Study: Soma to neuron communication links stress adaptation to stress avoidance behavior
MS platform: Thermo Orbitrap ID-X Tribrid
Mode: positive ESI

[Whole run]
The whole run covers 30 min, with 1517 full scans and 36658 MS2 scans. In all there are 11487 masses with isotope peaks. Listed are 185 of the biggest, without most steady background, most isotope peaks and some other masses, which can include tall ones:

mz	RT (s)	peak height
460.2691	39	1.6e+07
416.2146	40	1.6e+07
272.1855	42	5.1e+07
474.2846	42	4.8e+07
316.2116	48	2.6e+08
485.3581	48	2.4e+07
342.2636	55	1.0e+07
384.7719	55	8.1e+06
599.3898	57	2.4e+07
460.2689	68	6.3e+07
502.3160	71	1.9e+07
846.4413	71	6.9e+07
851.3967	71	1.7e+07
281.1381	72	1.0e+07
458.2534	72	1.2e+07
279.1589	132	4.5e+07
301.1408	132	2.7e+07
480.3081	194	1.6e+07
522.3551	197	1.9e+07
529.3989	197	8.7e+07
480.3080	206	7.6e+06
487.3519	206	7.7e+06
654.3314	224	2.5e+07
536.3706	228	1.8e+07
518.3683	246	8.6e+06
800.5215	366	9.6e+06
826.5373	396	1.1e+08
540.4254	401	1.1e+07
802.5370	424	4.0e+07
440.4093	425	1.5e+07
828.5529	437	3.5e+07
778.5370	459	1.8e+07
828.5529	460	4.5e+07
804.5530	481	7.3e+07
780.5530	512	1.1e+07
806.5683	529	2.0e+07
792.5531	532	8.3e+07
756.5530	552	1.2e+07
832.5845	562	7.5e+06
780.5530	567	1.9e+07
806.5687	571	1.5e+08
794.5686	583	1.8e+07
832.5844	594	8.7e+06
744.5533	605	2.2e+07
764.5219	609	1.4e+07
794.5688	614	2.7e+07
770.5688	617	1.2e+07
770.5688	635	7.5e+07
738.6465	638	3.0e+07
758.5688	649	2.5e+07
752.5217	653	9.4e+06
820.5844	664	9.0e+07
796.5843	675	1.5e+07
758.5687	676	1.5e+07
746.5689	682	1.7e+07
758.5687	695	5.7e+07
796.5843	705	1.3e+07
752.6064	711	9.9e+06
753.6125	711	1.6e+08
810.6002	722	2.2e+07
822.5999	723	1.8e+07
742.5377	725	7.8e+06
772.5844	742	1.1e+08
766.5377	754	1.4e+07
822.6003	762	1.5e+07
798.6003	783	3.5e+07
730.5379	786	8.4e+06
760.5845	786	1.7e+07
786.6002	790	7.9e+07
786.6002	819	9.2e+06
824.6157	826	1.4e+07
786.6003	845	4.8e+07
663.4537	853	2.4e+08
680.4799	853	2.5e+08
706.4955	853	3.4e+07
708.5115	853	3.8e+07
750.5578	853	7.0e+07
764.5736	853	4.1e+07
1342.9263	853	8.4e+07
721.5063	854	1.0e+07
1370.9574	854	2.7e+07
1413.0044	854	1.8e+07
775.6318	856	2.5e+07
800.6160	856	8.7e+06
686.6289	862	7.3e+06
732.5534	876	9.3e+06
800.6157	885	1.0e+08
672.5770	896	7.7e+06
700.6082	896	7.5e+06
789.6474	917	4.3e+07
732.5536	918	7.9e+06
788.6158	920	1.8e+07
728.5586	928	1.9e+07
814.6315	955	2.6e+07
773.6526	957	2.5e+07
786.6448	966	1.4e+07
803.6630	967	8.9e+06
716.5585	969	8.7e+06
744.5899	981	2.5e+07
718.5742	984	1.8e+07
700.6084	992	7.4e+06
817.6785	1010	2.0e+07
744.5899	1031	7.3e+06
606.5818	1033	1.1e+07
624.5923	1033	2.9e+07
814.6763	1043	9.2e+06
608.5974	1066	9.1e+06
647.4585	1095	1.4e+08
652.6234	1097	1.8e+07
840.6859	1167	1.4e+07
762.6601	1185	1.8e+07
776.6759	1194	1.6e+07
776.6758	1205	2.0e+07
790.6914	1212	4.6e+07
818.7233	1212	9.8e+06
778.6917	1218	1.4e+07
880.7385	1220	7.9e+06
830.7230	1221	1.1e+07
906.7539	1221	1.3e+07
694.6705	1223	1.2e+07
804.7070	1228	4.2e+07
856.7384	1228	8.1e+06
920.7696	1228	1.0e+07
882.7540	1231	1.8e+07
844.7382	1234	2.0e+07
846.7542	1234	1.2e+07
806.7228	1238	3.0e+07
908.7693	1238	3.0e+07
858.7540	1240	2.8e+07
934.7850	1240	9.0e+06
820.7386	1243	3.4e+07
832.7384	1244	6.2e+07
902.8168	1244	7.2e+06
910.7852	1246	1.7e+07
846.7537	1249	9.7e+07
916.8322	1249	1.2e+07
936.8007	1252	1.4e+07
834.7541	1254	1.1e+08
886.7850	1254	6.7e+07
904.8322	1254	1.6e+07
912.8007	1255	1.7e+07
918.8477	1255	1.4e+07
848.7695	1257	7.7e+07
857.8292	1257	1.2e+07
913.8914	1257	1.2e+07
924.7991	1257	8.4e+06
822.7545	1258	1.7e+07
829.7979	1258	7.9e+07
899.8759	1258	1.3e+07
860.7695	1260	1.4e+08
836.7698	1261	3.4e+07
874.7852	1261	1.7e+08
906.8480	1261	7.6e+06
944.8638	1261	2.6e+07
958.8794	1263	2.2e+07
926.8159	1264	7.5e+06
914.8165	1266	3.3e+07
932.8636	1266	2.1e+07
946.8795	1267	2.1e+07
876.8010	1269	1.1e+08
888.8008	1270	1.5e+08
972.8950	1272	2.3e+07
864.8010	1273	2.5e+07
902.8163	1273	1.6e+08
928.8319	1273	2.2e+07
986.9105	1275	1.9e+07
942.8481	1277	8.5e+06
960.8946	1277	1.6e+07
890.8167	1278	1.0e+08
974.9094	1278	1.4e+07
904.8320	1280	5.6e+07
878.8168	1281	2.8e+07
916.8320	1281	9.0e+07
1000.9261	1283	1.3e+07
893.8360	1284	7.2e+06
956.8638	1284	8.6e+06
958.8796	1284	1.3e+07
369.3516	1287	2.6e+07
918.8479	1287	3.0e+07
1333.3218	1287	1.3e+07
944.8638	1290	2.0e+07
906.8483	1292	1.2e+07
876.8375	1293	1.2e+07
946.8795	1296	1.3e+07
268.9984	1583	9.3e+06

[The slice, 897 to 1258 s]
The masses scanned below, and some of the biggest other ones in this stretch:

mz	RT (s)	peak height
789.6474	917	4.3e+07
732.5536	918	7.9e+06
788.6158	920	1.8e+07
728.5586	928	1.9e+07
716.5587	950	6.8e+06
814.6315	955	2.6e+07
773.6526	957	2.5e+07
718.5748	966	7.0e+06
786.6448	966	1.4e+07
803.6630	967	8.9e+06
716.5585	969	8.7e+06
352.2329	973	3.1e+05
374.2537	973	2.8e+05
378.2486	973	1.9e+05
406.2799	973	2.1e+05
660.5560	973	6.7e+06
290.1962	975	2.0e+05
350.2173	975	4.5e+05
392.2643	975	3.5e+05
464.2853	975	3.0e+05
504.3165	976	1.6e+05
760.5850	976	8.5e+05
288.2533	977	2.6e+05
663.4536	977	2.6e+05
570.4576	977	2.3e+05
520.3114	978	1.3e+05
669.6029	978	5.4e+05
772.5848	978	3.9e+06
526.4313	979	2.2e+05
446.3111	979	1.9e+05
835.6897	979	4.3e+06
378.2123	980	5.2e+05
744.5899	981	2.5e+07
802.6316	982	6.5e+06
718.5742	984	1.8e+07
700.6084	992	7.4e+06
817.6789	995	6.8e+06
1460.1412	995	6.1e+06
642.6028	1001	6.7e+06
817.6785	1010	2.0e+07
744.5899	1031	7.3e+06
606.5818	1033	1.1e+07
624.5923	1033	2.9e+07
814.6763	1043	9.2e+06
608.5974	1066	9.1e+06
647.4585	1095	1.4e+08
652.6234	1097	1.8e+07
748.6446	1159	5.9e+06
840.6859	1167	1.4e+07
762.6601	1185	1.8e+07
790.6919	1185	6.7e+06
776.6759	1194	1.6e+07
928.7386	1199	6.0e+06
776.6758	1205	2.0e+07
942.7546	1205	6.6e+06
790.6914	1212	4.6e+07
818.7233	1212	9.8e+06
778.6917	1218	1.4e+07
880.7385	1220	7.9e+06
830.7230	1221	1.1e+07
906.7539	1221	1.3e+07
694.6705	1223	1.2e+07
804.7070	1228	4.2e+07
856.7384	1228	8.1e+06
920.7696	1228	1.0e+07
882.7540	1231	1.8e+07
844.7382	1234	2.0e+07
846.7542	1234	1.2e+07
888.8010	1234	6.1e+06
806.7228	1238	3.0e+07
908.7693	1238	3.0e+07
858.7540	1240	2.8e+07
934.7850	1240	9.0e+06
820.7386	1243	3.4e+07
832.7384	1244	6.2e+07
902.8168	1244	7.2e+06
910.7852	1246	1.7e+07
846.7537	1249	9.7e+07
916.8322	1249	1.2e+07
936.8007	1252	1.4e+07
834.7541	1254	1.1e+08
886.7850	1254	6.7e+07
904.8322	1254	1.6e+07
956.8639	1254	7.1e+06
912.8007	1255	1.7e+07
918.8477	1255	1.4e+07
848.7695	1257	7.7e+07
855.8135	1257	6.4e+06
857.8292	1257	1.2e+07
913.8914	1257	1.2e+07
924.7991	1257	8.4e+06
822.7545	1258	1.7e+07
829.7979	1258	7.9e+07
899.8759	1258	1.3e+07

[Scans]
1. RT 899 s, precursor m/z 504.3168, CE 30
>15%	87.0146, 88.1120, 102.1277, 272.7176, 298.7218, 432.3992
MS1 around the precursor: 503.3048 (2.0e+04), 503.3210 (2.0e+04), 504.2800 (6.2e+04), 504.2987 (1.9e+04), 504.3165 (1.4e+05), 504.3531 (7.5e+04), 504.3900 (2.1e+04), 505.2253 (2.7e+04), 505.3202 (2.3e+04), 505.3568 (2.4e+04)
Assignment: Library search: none. Candidate ion formulas, none certain: C25H46NO9+, score 0.18. By mass alone: 102.1277 C6H16N+, 88.1120 C5H14N+. The spectrum may be mixed.

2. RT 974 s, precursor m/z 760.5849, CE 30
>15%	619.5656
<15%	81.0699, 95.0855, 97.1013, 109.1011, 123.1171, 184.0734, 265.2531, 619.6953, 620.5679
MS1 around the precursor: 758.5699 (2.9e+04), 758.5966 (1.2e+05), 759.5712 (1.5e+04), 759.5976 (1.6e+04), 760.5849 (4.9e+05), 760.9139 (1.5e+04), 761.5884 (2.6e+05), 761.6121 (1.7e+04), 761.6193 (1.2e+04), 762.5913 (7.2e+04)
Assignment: Composition C42H83NO8P+; not identified further. Likely class: Glycerophospholipids.
Fragment ions:
- m/z 81.0699 C6H9+
- m/z 95.0855 C7H11+
- m/z 97.1013 C7H13+
- m/z 109.1011 C8H13+
- m/z 123.1171 C9H15+
- m/z 184.0734 C5H15NO4P+
- m/z 619.5656 C40H75O4+

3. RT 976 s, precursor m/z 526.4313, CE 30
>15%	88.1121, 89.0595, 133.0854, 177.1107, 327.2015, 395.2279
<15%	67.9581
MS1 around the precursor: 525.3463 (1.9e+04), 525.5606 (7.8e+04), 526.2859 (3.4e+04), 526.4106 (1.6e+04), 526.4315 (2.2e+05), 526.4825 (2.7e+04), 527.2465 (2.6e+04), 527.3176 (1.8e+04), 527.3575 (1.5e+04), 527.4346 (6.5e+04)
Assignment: Composition C27H60NO8+; not identified further. Likely class: Organooxygen compounds.
Fragment ions:
- m/z 327.2015 C14H31O8+

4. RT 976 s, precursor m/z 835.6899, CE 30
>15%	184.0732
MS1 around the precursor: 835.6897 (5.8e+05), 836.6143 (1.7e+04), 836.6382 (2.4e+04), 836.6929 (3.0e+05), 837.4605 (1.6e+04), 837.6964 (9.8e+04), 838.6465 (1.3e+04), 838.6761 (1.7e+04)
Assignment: Composition C46H96N2O8P+; not identified further. Likely class: Glycerophospholipids.
Fragment ions:
- m/z 184.0732 C5H15NO4P+

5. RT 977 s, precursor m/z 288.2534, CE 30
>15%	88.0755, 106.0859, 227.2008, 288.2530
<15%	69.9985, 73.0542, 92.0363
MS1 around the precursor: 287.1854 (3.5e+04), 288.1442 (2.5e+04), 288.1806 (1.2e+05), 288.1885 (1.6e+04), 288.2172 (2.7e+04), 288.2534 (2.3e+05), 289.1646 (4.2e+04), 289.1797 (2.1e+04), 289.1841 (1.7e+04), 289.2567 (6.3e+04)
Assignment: [M+H]+ of C16H33NO3: Lauryl diethanolamide, CCCCCCCCCCCC(=O)N(CCO)CCO, or an isomer much like it. Likely class: Fatty Acyls.
Chance of each structure for C16H33NO3 [M+H]+:
- Lauryl diethanolamide, CCCCCCCCCCCC(=O)N(CCO)CCO 0.16
- other 0.84
Fragment ions:
- m/z 88.0755 C4H10NO+
- m/z 106.0859 C4H12NO2+
- m/z 227.2008 C14H27O2+
- m/z 288.2530 C16H34NO3+ precursor

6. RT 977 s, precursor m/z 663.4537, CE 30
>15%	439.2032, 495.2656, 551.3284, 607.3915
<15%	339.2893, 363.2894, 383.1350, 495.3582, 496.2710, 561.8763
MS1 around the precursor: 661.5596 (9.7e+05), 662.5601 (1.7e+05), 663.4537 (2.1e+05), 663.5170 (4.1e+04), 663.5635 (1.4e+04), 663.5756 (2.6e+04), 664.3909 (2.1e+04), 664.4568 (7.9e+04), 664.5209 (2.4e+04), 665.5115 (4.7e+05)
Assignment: Level 2: Tris(2,4-di-tert-butylphenyl)phosphate | C42H63O4P | [M+H]+ | CC(C)(C)c1ccc(OP(=O)(Oc2ccc(C(C)(C)C)cc2C(C)(C)C)Oc2ccc(C(C)(C)C)cc2C(C)(C)C)c(C(C)(C)C)c1 Regioisomers cannot be ruled out by MS2. Belongs to Organic acids and derivatives > Organic phosphoric acids and derivatives.
Fragment ions:
- m/z 439.2032 C26H32O4P+
- m/z 495.2656 C30H40O4P+
- m/z 551.3284 C34H48O4P+
- m/z 607.3915 C38H56O4P+

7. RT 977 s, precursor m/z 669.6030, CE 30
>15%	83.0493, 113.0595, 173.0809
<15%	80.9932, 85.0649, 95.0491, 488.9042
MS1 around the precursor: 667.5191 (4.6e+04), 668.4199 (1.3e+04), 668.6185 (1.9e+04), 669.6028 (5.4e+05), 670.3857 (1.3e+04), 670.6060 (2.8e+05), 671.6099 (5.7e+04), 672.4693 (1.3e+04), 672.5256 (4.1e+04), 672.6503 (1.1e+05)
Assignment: C41H81O6+; most likely C41H80O6 as [M+H]+. No structure assigned.
Fragment ions:
- m/z 83.0493 C5H7O+
- m/z 85.0649 C5H9O+
- m/z 95.0491 C6H7O+
- m/z 113.0595 C6H9O2+
- m/z 173.0809 C8H13O4+

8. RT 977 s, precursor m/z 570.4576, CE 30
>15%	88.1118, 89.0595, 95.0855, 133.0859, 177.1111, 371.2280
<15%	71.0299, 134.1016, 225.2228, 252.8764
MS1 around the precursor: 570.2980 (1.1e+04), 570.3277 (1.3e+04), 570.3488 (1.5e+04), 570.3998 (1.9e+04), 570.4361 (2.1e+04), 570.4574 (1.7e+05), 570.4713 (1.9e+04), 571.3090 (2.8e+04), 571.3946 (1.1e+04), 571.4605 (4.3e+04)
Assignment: C29H64NO9+; most likely C29H60O9 as [M+NH4]+. No structure assigned. Likely class: Organooxygen compounds.
Chance of each structure for C29H60O9 [M+NH4]+:
- CCCCCCCCCCCC(C)OCCOCCOCCOCCOCCOCCOCCOCCO 0.26
- CCCCCCCCCCCCCOCCOCCOCCOCCOCCOCCOCCOCCO 0.14
- CCCCCCCCCCC(CC)OCCOCCOCCOCCOCCOCCOCCOCCO (in silico) 0.04
- CCCCCCC(CCCCCC)OCCOCCOCCOCCOCCOCCOCCOCCO (in silico) 0.03
- other 0.53
Fragment ions:
- m/z 89.0595 C4H9O2+
- m/z 95.0855 C7H11+
- m/z 133.0859 C6H13O3+
- m/z 177.1111 C8H17O4+
- m/z 371.2280 C16H35O9+

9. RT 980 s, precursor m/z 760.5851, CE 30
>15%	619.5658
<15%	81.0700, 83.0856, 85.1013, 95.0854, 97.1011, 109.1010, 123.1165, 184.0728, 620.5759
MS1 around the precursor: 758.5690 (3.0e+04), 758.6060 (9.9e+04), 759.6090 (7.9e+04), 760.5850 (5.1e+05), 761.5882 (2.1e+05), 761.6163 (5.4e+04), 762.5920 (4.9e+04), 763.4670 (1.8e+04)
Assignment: phosphatidylethanolamine; PE 37:1; C42H82NO8P; [M+H]+. Only the total of carbons and double bonds is known.
Fragment ions:
- m/z 81.0700 C6H9+
- m/z 83.0856 C6H11+
- m/z 85.1013 C6H13+
- m/z 95.0854 C7H11+
- m/z 97.1011 C7H13+
- m/z 109.1010 C8H13+
- m/z 123.1165 C9H15+
- m/z 619.5658 C40H75O4+

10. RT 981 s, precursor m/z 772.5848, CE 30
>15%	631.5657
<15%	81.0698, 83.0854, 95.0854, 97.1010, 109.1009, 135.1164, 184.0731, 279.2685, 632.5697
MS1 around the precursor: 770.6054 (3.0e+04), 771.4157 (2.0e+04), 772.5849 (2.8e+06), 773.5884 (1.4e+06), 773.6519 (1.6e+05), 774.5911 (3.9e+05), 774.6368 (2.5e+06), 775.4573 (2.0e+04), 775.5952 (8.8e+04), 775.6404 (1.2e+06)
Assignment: Composition C43H83NO8P+; not identified further. Likely class: Glycerophospholipids.
Fragment ions:
- m/z 81.0698 C6H9+
- m/z 83.0854 C6H11+
- m/z 95.0854 C7H11+
- m/z 97.1010 C7H13+
- m/z 109.1009 C8H13+
- m/z 135.1164 C10H15+
- m/z 184.0731 C5H15NO4P+
- m/z 279.2685 C19H35O+
- m/z 631.5657 C41H75O4+

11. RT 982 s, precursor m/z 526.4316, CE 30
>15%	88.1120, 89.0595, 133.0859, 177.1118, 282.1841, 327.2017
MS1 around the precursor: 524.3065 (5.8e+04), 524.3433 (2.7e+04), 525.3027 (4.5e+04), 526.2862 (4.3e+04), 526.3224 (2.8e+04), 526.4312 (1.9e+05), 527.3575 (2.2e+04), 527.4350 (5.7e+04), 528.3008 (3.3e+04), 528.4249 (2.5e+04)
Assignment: Composition C27H60NO8+; not identified further. Likely class: Organooxygen compounds.
Fragment ions:
- m/z 327.2017 C14H31O8+

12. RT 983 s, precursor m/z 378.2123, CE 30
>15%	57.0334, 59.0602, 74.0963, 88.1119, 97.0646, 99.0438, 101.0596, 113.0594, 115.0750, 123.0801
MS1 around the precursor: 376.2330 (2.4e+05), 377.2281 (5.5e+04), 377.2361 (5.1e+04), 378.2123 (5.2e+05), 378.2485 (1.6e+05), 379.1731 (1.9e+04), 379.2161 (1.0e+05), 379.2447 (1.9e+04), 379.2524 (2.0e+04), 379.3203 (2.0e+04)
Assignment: Composition C17H32NO8+; not identified further.
Fragment ions:
- m/z 57.0334 C3H5O+
- m/z 97.0646 C6H9O+
- m/z 99.0438 C5H7O2+
- m/z 101.0596 C5H9O2+
- m/z 113.0594 C6H9O2+
- m/z 115.0750 C6H11O2+
- m/z 123.0801 C8H11O+

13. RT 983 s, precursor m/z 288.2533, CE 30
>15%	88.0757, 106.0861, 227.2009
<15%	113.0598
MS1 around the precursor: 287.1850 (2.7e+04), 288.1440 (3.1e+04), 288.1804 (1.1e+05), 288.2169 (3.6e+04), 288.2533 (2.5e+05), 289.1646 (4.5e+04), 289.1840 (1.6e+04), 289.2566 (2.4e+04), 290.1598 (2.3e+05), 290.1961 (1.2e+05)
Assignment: [M+H]+ of C16H33NO3: Lauryl diethanolamide, CCCCCCCCCCCC(=O)N(CCO)CCO, or an isomer much like it. Likely class: Fatty Acyls.
Chance of each structure for C16H33NO3 [M+H]+:
- Lauryl diethanolamide, CCCCCCCCCCCC(=O)N(CCO)CCO 0.16
- other 0.84
Fragment ions:
- m/z 88.0757 C4H10NO+
- m/z 106.0861 C4H12NO2+
- m/z 113.0598 C6H9O2+
- m/z 227.2009 C14H27O2+

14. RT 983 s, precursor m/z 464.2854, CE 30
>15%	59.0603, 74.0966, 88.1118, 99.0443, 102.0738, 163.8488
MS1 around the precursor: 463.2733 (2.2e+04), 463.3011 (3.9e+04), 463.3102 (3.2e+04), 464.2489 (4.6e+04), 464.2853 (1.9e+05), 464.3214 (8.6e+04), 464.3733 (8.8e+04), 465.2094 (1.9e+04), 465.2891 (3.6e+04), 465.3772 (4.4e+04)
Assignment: Composition C22H42NO9+; not identified further. Another ion of the same compound would help confirm this.
Fragment ions:
- m/z 74.0966 C4H12N+
- m/z 88.1118 C5H14N+
- m/z 99.0443 C5H7O2+

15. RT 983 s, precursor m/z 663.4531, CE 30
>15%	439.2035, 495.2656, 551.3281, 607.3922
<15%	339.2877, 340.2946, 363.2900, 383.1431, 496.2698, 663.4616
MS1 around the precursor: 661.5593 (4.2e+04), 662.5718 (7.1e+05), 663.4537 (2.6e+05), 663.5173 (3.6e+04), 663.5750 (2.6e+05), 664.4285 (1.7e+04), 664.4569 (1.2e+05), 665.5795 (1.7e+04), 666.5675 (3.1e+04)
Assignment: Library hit: Tris(2,4-di-tert-butylphenyl)phosphate; C42H63O4P; [M+H]+; CC(C)(C)c1ccc(OP(=O)(Oc2ccc(C(C)(C)C)cc2C(C)(C)C)Oc2ccc(C(C)(C)C)cc2C(C)(C)C)c(C(C)(C)C)c1. Stereochemistry is not determined. Compound class: Organic acids and derivatives / Organic phosphoric acids and derivatives.
Fragment ions:
- m/z 439.2035 C26H32O4P+
- m/z 495.2656 C30H40O4P+
- m/z 551.3281 C34H48O4P+

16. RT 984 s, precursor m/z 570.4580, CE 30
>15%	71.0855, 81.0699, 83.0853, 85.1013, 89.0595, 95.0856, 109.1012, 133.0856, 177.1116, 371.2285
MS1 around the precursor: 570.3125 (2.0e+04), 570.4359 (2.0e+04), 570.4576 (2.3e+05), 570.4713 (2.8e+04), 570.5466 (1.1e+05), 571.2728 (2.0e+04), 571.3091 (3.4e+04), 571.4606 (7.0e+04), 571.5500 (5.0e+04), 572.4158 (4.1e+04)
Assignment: C29H64NO9+; most likely C29H60O9 as [M+NH4]+. No structure assigned. Likely class: Organooxygen compounds. This scan alone may not settle the call.
Chance of each structure for C29H60O9 [M+NH4]+:
- CCCCCCCCCCCCCOCCOCCOCCOCCOCCOCCOCCOCCO 0.19
- CCCCCCCCCCCC(C)OCCOCCOCCOCCOCCOCCOCCOCCO 0.08
- CCCCCCCCCCOCCOCCOCCOCCOCCOCCOCCOCCOC(C)C 0.04
- CC(C)CCCCCCCCCCOCCOCCOCCOCCOCCOCCOCCOCCO 0.03
- other 0.66
Fragment ions:
- m/z 71.0855 C5H11+
- m/z 81.0699 C6H9+
- m/z 83.0853 C6H11+
- m/z 85.1013 C6H13+
- m/z 89.0595 C4H9O2+
- m/z 95.0856 C7H11+
- m/z 109.1012 C8H13+
- m/z 133.0856 C6H13O3+
- m/z 177.1116 C8H17O4+

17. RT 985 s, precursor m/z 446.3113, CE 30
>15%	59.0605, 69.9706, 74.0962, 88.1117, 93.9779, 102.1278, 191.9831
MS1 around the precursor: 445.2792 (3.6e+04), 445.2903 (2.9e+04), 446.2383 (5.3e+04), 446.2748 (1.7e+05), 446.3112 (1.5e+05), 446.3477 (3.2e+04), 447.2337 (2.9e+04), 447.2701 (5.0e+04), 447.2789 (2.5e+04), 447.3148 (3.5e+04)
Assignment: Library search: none. No formula scored well. By mass alone: 102.1278 C6H16N+, 88.1117 C5H14N+, 74.0962 C4H12N+, 59.0605 C2H7N2+. The spectrum may be mixed.

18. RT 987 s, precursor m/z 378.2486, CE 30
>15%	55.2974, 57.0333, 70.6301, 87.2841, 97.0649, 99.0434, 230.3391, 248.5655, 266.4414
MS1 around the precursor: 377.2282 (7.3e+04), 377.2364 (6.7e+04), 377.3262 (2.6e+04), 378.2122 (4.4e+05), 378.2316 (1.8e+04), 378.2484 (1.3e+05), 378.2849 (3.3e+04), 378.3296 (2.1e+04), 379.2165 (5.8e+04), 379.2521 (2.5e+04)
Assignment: Composition C18H36NO7+; not identified further. Much of the strong signal is not assigned to this ion. The spectrum may be mixed.

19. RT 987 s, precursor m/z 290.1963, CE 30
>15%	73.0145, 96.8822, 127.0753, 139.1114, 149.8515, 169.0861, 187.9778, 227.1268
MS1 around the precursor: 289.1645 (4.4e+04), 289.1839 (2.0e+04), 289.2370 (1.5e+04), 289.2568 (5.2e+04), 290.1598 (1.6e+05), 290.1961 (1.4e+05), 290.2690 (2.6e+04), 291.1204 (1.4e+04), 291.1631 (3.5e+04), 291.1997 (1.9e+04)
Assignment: Ion formula probably C14H28NO5+. The call may need more than this one scan. Much of the strong signal is not assigned to this ion. The spectrum may be mixed.

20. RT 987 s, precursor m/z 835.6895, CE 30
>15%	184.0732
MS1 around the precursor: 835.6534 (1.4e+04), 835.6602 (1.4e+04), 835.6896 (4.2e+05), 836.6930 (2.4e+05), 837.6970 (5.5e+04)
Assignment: Composition C46H96N2O8P+; not identified further. Likely class: Glycerophospholipids.
Fragment ions:
- m/z 184.0732 C5H15NO4P+

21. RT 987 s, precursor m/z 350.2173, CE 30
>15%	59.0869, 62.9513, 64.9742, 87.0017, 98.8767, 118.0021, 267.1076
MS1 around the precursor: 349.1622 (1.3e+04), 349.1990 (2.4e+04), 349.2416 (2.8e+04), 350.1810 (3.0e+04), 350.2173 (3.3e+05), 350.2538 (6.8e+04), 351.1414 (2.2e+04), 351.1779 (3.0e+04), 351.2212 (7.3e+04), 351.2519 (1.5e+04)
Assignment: Ion formula probably C16H32NO7+. This scan alone may not settle the call. Much of the strong signal is not assigned to this ion.

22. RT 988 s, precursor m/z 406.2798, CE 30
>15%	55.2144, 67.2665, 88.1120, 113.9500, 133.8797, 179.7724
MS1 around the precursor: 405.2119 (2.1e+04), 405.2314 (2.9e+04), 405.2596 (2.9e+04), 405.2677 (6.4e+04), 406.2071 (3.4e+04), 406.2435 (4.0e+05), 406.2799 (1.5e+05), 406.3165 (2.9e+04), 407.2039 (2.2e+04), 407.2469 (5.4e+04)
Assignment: Ion formula probably C20H40NO7+. This scan alone may not settle the call. Much of the strong signal is not assigned to this ion. The spectrum may be mixed.

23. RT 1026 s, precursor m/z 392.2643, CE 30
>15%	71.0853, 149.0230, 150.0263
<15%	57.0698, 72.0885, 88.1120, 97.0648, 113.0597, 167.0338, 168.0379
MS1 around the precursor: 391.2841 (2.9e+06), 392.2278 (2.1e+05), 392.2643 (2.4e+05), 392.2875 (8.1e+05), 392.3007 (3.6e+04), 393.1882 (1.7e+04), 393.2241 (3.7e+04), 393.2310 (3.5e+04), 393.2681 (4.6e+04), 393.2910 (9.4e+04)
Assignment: Ion formula probably C19H38NO7+. Another ion of the same compound would help confirm this. The spectrum may be mixed.
Fragment ions:
- m/z 57.0698 C4H9+
- m/z 71.0853 C5H11+
- m/z 88.1120 C5H14N+
- m/z 149.0230 C8H5O3+
- m/z 167.0338 C8H7O4+

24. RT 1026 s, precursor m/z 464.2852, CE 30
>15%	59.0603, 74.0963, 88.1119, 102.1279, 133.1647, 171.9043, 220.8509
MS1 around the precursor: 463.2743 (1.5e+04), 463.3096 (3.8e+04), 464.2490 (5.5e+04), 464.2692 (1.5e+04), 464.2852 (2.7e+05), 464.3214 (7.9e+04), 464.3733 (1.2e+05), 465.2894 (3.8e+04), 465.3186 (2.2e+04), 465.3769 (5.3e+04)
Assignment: Ion formula probably C22H42NO9+. Another ion of the same compound would help confirm this. The spectrum may be mixed.
Fragment ions:
- m/z 74.0963 C4H12N+
- m/z 88.1119 C5H14N+
- m/z 102.1279 C6H16N+

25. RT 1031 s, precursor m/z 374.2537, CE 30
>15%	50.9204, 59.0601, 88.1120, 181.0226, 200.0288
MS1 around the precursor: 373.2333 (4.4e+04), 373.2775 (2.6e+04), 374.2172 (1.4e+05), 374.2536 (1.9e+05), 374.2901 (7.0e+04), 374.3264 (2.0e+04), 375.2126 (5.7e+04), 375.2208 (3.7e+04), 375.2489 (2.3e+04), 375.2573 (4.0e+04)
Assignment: Ion formula probably C19H36NO6+. This scan alone may not settle the call. Much of the strong signal is not assigned to this ion. The spectrum may be mixed.

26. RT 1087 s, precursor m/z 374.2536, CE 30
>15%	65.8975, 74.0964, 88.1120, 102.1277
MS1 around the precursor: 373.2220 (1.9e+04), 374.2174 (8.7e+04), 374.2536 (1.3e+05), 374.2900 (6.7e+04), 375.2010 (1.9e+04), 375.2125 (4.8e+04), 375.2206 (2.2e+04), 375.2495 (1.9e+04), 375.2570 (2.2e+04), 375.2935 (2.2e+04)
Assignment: Ion formula probably C19H36NO6+. The spectrum may be mixed.
Fragment ions:
- m/z 74.0964 C4H12N+
- m/z 88.1120 C5H14N+
- m/z 102.1277 C6H16N+

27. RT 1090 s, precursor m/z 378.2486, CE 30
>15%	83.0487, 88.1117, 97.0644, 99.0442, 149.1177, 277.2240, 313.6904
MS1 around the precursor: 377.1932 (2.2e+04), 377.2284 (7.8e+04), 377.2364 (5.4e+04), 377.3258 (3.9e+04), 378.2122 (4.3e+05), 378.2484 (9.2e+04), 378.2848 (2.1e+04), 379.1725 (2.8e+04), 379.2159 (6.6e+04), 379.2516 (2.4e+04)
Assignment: Ion formula probably C18H36NO7+. The spectrum may be mixed.
Fragment ions:
- m/z 83.0487 C5H7O+
- m/z 88.1117 C5H14N+
- m/z 97.0644 C6H9O+
- m/z 99.0442 C5H7O2+
- m/z 149.1177 C7H17O3+

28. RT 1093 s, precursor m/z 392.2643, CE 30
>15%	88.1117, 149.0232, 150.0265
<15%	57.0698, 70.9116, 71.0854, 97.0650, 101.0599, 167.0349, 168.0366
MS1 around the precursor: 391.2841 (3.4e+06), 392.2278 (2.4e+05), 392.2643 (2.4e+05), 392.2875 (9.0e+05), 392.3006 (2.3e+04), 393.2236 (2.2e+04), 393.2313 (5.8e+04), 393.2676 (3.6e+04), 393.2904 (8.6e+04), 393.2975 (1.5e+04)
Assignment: Ion formula probably C19H38NO7+. Another ion of the same compound would help confirm this. The spectrum may be mixed.
Fragment ions:
- m/z 57.0698 C4H9+
- m/z 71.0854 C5H11+
- m/z 88.1117 C5H14N+
- m/z 149.0232 C8H5O3+

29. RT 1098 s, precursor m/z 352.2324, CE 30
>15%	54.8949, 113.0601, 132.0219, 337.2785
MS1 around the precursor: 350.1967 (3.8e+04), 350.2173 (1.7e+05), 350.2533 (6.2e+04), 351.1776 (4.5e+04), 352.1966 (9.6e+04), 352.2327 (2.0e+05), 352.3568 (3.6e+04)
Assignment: Ion formula probably C16H34NO7+. Another ion of the same compound would help confirm this.

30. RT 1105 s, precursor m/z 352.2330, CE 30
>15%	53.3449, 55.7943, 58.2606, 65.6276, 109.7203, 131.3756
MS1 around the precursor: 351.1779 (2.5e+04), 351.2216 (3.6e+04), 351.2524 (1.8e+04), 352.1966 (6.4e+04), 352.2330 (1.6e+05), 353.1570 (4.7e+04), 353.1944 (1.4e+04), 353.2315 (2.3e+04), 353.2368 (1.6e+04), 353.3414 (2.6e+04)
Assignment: Ion formula probably C16H34NO7+. Another ion of the same compound would help confirm this. Much of the strong signal is not assigned to this ion.

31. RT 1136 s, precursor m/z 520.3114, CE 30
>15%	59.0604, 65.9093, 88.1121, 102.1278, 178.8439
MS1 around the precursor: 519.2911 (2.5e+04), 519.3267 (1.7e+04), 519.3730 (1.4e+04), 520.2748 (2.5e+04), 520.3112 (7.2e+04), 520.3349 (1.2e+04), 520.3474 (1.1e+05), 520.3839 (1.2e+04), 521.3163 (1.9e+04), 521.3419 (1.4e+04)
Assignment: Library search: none. No formula scored well. By mass alone: 102.1278 C6H16N+, 88.1121 C5H14N+, 59.0604 C2H7N2+. The spectrum may be mixed.

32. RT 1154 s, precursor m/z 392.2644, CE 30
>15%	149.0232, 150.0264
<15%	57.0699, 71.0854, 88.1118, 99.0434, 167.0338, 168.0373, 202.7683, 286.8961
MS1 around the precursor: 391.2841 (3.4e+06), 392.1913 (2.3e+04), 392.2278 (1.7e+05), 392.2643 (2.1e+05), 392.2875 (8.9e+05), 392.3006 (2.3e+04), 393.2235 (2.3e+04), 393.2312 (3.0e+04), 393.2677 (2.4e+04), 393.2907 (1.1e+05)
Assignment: Ion formula probably C19H38NO7+. Another ion of the same compound would help confirm this. The spectrum may be mixed.
Fragment ions:
- m/z 57.0699 C4H9+
- m/z 71.0854 C5H11+
- m/z 88.1118 C5H14N+
- m/z 149.0232 C8H5O3+
- m/z 167.0338 C8H7O4+

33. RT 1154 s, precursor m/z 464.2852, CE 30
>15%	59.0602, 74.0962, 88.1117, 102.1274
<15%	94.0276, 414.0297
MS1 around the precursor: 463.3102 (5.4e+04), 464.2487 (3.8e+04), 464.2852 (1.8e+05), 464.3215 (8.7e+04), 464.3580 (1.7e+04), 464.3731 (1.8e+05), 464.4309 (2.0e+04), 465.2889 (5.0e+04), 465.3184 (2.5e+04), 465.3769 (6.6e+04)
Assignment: Ion formula probably C22H42NO9+. Another ion of the same compound would help confirm this. The spectrum may be mixed.
Fragment ions:
- m/z 74.0962 C4H12N+
- m/z 88.1117 C5H14N+
- m/z 102.1274 C6H16N+

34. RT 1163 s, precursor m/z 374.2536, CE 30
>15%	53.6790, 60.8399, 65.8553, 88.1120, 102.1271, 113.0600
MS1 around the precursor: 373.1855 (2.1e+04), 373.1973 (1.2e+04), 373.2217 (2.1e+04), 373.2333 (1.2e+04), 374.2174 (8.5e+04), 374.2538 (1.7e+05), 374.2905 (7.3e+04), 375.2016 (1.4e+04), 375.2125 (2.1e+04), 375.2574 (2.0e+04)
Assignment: Ion formula probably C19H36NO6+. This scan alone may not settle the call.
Fragment ions:
- m/z 88.1120 C5H14N+
- m/z 102.1271 C6H16N+
- m/z 113.0600 C6H9O2+

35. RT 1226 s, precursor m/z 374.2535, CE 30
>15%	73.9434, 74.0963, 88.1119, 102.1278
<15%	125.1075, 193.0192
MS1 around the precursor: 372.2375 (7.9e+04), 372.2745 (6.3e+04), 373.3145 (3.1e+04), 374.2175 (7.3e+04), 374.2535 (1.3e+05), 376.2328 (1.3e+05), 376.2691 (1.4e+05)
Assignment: Ion formula probably C19H36NO6+.
Fragment ions:
- m/z 74.0963 C4H12N+
- m/z 88.1119 C5H14N+
- m/z 102.1278 C6H16N+

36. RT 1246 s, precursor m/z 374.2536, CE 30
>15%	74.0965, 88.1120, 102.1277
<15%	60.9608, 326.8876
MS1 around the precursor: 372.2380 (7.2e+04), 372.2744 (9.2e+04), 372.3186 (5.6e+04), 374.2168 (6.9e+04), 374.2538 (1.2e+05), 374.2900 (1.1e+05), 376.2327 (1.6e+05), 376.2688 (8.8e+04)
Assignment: Ion formula probably C19H36NO6+. The spectrum may be mixed.
Fragment ions:
- m/z 74.0965 C4H12N+
- m/z 88.1120 C5H14N+
- m/z 102.1277 C6H16N+

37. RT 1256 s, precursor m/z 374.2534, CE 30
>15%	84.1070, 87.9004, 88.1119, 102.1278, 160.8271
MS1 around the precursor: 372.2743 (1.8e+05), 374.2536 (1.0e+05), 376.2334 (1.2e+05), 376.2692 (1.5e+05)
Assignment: Ion formula probably C19H36NO6+. This scan alone may not settle the call.
Fragment ions:
- m/z 88.1119 C5H14N+
- m/z 102.1278 C6H16N+

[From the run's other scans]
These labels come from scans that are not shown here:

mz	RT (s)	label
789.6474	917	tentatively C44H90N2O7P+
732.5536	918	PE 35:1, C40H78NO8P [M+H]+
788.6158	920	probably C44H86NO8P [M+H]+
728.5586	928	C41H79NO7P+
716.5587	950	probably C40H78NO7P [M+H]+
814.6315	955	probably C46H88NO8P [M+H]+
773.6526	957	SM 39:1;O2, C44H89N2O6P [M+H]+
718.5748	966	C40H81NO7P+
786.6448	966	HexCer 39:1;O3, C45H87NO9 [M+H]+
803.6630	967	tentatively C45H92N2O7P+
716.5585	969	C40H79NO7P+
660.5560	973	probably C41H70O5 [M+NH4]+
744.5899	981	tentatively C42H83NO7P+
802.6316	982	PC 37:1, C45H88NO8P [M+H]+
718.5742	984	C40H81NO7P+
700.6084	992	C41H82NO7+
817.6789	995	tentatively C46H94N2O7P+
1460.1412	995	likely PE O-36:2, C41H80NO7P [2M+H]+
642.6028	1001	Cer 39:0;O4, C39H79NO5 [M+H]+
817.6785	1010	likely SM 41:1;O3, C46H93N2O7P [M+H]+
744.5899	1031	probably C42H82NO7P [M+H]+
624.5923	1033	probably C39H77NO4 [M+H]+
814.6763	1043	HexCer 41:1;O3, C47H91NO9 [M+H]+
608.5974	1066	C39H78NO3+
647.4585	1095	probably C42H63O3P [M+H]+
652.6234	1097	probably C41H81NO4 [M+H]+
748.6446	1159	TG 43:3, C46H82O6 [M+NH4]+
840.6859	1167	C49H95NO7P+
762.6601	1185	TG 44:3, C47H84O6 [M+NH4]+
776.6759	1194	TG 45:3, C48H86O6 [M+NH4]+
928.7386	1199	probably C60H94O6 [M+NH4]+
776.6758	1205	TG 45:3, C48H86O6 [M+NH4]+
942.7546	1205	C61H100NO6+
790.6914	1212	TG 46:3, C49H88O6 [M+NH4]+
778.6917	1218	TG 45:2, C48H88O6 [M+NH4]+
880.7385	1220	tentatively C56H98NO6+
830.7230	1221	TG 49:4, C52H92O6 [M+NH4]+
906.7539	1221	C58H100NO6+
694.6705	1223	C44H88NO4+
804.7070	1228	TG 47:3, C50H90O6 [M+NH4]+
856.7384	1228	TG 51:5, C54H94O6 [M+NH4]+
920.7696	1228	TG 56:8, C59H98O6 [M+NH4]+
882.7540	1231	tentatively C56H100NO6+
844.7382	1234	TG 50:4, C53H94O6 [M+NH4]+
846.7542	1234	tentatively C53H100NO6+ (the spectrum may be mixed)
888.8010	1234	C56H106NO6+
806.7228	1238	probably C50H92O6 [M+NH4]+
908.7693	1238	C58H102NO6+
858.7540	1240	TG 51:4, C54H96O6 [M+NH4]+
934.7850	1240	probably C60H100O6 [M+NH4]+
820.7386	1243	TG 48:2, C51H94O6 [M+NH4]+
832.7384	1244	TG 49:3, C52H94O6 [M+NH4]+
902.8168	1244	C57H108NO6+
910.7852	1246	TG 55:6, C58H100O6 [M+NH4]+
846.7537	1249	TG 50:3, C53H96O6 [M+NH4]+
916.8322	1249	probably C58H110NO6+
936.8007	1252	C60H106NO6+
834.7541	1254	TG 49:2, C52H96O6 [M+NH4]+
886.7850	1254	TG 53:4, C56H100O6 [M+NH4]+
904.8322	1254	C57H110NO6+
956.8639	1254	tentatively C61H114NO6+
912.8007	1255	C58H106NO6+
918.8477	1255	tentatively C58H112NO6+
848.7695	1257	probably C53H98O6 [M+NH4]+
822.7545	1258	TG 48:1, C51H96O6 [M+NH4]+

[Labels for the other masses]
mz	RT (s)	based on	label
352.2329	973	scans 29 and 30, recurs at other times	tentatively C16H34NO7+ (perhaps background, or a peak's tail)
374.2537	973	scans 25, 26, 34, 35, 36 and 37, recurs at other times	tentatively C19H36NO6+ (the spectrum may be mixed) (perhaps background, or a peak's tail)
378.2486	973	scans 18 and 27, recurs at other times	probably C18H36NO7+ (the spectrum may be mixed) (perhaps background, or a peak's tail)
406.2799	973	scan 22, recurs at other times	tentatively C20H40NO7+ (the spectrum may be mixed) (perhaps background, or a peak's tail)
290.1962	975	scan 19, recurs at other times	tentatively C14H28NO5+ (the spectrum may be mixed) (perhaps background, or a peak's tail)
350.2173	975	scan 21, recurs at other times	tentatively C16H32NO7+ (the spectrum may be mixed) (perhaps background, or a peak's tail)
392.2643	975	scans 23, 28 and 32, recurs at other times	tentatively C19H38NO7+ (the spectrum may be mixed) (perhaps background, or a peak's tail)
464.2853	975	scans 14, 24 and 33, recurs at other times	probably C22H42NO9+ (perhaps background, or a peak's tail)
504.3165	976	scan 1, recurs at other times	unknown (perhaps background, or a peak's tail)
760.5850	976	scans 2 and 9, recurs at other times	PE 37:1, C42H82NO8P [M+H]+ (perhaps background, or a peak's tail)
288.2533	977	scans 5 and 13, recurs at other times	Lauryl diethanolamide or an isomer, C16H33NO3 [M+H]+, usually a lab contaminant (perhaps background, or a peak's tail)
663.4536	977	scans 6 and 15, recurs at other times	putatively Tris(2,4-di-tert-butylphenyl)phosphate, C42H63O4P [M+H]+, usually a lab contaminant (perhaps background, or a peak's tail)
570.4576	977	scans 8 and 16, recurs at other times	probably C29H60O9 [M+NH4]+ (perhaps background, or a peak's tail)
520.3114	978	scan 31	unknown
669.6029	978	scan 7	probably C41H80O6 [M+H]+
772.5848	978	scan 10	C43H83NO8P+
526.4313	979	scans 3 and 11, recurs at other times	C27H60NO8+ (perhaps background, or a peak's tail)
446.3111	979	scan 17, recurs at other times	unknown (perhaps background, or a peak's tail)
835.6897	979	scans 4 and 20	C46H96N2O8P+
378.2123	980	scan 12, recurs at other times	C17H32NO8+ (perhaps background, or a peak's tail)
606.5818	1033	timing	probably [M+H-H2O]+ of the molecule that gives 624.5923 (C39H77NO4)
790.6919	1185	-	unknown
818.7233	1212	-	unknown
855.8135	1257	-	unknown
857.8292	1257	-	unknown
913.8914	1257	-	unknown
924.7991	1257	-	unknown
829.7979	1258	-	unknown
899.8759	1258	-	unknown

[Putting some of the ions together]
- At 1033 s, 2 masses probably come from one molecule, C39H77NO4: 624.5923 [M+H]+ and 606.5818 [M+H-H2O]+.